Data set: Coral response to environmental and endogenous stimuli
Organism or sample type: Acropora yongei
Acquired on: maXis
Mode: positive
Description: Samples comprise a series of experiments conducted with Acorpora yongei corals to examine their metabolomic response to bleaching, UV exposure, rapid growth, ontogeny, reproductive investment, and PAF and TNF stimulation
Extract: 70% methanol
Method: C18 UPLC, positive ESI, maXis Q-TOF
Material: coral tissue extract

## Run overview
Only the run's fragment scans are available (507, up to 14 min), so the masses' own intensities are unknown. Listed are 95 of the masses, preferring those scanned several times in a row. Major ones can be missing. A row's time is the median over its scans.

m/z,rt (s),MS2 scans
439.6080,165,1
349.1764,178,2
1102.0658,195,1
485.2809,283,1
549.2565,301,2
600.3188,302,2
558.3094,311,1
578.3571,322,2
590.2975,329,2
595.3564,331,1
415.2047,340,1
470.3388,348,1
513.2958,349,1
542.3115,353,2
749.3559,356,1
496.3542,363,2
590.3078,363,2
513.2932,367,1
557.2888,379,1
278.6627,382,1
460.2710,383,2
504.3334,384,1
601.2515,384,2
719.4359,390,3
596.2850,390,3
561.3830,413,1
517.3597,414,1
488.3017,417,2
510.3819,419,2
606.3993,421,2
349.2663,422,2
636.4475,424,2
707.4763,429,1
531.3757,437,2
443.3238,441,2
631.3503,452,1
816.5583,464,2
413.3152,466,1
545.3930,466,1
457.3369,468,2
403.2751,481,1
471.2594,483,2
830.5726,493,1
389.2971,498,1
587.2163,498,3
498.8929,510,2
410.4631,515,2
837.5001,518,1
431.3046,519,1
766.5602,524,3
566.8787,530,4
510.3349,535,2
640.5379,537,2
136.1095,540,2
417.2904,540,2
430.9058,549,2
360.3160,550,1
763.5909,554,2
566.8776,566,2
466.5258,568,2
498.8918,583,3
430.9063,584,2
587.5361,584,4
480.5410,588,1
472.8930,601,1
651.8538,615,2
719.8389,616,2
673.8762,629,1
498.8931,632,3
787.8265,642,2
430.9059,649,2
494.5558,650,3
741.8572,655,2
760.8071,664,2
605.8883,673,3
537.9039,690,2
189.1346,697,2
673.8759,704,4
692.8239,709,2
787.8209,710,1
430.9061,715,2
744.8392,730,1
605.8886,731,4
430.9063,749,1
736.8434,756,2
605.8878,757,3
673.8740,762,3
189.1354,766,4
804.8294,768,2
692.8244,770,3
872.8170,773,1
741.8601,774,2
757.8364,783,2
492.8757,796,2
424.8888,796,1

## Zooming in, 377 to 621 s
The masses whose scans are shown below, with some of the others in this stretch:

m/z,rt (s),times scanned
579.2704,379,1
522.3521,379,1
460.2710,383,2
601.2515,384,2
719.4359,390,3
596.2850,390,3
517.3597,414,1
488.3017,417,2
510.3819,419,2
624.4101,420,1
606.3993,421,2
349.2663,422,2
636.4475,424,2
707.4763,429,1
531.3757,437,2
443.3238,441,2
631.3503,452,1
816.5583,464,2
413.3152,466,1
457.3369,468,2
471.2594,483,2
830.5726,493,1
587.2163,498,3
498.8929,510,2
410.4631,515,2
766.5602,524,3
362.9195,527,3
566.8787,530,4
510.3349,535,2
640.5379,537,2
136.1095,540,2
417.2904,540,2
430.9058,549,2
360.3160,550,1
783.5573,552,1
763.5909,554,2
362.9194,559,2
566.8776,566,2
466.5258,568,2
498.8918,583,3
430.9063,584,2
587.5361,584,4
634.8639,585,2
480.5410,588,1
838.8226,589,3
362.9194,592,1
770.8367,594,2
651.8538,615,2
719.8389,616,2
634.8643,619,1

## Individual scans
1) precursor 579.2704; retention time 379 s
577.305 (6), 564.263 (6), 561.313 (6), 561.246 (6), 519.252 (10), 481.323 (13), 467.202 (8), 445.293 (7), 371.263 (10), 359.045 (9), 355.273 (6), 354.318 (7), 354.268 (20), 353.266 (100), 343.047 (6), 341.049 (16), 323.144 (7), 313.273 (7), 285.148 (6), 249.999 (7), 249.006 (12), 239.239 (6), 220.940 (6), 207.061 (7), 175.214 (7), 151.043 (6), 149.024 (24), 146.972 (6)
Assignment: Best ion formula, uncertain: C28H45NaO9P+. Another ion of the same compound would help confirm this.
Peaks: 149.024 C8H5O3+; 207.061 C9H12NaO4+; 239.239 C16H31O+; 313.273 C19H37O3+

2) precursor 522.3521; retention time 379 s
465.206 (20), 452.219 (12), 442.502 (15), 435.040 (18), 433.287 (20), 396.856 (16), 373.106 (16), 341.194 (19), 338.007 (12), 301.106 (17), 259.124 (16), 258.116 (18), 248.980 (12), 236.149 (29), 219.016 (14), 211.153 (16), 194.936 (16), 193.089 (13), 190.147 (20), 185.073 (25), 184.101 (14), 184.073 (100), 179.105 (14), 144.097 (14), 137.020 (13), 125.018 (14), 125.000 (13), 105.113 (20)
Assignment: Best ion formula, uncertain: C26H53NO7P+. This scan alone may not settle the call.

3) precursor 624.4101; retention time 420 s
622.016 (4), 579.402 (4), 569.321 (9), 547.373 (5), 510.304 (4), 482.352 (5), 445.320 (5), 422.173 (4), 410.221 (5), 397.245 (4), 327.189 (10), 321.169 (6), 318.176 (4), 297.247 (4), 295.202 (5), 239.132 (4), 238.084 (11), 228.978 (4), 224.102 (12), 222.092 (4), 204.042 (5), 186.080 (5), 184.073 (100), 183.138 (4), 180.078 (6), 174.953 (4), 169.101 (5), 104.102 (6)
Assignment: Best ion formula, uncertain: C34H59NO7P+. This scan alone may not settle the call.
Peaks: 169.101 C13H13+; 180.078 C6H15NO3P+; 183.138 C11H19O2+; 184.073 C5H15NO4P+; 222.092 C15H12NO+; 224.102 C8H19NO4P+; 547.373 C29H56O7P+ (loss of C5H3N)

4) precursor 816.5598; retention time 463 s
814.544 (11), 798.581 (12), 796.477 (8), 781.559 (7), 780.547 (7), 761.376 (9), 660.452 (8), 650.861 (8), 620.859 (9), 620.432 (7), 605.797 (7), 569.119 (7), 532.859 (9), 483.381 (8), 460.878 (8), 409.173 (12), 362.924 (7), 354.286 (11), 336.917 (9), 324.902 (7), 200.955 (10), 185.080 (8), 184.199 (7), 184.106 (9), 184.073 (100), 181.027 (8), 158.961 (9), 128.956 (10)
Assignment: Best ion formula, uncertain: C47H79NO8P+.
Peaks: 184.073 C5H15NO4P+; 185.080 C9H13O4+

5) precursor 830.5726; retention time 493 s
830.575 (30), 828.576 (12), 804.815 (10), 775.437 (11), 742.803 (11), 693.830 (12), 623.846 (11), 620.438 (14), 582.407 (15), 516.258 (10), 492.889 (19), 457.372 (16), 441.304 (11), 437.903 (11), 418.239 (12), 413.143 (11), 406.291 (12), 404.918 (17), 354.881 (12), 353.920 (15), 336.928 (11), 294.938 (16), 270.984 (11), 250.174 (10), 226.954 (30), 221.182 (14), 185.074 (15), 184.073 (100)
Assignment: Likely the lipid PC 40:7;O (C48H82NO9P, [M+H-H2O]+).

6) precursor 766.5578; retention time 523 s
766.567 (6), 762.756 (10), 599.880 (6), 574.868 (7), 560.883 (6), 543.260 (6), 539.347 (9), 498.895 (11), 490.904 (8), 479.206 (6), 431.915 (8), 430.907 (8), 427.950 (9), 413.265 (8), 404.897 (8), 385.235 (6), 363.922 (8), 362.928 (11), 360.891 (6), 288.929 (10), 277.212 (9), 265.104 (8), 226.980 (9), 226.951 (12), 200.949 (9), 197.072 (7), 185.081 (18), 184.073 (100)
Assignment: Tentatively the lipid PC 32:0;O2 (C40H80NO10P, [M+H]+). This scan alone may not settle the call.
Peaks: 184.073 C5H15NO4P+; 185.081 C9H13O4+; 766.567 C40H81NO10P+ (precursor)

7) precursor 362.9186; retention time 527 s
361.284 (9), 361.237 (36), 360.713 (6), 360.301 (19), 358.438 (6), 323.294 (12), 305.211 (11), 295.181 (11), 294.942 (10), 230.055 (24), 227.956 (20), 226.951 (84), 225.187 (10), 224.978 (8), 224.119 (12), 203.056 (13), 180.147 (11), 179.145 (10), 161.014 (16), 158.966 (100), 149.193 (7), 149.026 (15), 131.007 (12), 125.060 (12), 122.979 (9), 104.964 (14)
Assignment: Reads as inorganic or metal-containing ion. This scan alone may not settle the call.

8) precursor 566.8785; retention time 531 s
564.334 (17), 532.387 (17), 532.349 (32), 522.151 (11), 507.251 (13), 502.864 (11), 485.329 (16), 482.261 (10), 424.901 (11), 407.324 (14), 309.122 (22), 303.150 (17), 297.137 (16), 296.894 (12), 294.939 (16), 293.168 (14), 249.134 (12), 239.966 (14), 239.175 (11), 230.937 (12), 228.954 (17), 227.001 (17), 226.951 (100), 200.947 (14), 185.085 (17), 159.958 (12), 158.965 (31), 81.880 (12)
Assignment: Reads as inorganic or metal-containing ion. This scan alone may not settle the call.

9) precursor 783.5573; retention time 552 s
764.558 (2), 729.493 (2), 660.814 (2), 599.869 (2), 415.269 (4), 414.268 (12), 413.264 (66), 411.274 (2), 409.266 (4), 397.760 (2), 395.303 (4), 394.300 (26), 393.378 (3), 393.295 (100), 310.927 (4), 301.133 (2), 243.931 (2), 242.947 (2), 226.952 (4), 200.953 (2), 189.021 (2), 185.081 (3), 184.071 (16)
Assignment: Best ion formula, uncertain: C44H80O9P+. Another ion of the same compound would help confirm this.

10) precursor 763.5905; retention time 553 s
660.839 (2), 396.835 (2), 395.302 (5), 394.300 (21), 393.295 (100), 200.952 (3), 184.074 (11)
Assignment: Best ion formula, uncertain: C41H84N2O8P+. This scan alone may not settle the call.

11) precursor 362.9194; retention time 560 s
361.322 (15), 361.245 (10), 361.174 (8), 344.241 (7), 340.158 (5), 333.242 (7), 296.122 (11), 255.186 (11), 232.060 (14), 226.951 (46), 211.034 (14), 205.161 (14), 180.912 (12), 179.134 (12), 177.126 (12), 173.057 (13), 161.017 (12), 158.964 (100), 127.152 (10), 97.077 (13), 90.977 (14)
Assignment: Reads as inorganic or metal-containing ion. This scan alone may not settle the call.

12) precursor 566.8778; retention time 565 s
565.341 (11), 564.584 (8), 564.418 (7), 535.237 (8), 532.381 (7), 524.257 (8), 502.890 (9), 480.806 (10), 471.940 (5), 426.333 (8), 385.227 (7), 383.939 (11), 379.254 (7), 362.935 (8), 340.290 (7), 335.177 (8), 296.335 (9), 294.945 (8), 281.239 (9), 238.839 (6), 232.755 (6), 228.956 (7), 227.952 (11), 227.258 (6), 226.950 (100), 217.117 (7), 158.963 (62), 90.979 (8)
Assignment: Reads as inorganic or metal-containing ion. This scan alone may not settle the call.

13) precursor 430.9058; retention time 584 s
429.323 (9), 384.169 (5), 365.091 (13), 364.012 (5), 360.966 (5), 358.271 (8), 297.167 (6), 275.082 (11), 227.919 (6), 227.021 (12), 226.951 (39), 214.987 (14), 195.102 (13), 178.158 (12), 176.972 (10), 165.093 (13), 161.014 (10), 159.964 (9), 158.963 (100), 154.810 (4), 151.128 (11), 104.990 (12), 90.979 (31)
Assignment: Reads as inorganic or metal-containing ion. This scan alone may not settle the call.

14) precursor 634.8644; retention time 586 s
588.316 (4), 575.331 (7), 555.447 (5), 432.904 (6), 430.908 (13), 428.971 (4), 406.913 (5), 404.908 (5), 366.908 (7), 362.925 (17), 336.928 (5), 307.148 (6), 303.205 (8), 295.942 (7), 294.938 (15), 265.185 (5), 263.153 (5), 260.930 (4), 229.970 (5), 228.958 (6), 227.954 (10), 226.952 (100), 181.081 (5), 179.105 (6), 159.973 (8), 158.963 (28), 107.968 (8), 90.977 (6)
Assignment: Reads as inorganic or metal-containing ion. This scan alone may not settle the call.

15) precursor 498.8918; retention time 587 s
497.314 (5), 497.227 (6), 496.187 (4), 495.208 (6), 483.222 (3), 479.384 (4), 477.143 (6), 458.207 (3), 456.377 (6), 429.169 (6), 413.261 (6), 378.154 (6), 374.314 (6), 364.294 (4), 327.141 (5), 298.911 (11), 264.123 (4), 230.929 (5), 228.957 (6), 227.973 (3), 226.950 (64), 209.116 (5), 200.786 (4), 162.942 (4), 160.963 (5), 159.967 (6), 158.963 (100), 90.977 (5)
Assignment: Reads as inorganic or metal-containing ion.

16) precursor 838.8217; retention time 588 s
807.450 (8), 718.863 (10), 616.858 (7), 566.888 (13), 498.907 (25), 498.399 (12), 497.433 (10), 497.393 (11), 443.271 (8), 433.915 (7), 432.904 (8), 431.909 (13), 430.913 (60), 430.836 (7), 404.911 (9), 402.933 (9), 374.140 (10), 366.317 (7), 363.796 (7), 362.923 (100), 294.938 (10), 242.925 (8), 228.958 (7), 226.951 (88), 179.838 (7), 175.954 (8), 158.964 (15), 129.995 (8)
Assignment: Likely salt cluster ion: C9H11N2O25Na11K+. This scan alone may not settle the call.

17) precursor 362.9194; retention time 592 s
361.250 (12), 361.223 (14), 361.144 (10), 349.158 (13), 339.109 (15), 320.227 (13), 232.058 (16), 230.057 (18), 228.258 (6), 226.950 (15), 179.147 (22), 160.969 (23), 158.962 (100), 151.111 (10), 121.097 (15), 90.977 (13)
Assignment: Reads as inorganic or metal-containing ion. This scan alone may not settle the call.

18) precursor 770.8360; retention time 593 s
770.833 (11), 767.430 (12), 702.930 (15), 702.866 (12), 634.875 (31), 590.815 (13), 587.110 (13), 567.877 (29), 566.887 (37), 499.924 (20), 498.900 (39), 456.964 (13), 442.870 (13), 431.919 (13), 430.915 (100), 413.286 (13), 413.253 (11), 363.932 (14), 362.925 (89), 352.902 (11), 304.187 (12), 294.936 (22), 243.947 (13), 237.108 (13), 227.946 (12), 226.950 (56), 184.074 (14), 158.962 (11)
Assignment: Likely salt cluster ion: C8H13O23S2Na10+. This scan alone may not settle the call.

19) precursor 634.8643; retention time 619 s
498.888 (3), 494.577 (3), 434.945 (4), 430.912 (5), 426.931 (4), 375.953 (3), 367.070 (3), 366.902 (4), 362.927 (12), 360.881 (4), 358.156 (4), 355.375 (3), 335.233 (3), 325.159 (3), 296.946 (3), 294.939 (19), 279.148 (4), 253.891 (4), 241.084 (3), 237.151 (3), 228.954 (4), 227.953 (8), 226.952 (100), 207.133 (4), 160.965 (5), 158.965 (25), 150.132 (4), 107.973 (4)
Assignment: Reads as inorganic or metal-containing ion.

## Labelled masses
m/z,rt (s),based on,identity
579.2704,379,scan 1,tentatively C28H45NaO9P+
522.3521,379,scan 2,tentatively C26H53NO7P+
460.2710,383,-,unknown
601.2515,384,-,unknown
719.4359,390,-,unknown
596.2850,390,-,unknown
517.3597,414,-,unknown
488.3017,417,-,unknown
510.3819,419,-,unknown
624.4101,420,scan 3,tentatively C34H59NO7P+
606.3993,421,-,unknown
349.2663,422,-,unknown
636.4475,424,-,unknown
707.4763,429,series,"likely a PEG-type polymer or detergent, in a series with steps of C2H4O"
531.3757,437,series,"likely a PEG-type polymer or detergent, in a series with steps of C2H4O"
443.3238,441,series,"likely a PEG-type polymer or detergent, in a series with steps of C2H4O"
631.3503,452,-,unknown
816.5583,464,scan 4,tentatively C47H79NO8P+
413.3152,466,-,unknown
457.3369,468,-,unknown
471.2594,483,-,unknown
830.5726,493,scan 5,"likely PC 40:7;O, C48H82NO9P [M+H-H2O]+"
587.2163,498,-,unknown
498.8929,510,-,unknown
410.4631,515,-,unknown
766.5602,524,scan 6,"tentatively PC 32:0;O2, C40H80NO10P [M+H]+"
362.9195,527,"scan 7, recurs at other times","probably an inorganic or metal-containing ion (perhaps background, or a peak's tail)"
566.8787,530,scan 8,probably an inorganic or metal-containing ion
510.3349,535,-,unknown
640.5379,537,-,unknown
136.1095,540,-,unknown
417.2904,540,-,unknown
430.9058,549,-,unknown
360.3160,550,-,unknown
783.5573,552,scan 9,tentatively C44H80O9P+
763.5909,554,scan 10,tentatively C41H84N2O8P+
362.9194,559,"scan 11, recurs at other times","probably an inorganic or metal-containing ion (perhaps background, or a peak's tail)"
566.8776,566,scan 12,probably an inorganic or metal-containing ion
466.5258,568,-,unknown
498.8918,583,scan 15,probably an inorganic or metal-containing ion
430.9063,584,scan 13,probably an inorganic or metal-containing ion
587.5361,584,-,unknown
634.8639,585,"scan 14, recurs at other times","probably an inorganic or metal-containing ion (perhaps background, or a peak's tail)"
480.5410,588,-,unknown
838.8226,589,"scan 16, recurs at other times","probably a salt cluster ion (perhaps background, or a peak's tail)"
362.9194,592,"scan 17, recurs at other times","probably an inorganic or metal-containing ion (perhaps background, or a peak's tail)"
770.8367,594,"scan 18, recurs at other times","probably a salt cluster ion (perhaps background, or a peak's tail)"
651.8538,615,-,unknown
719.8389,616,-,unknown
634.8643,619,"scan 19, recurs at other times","probably an inorganic or metal-containing ion (perhaps background, or a peak's tail)"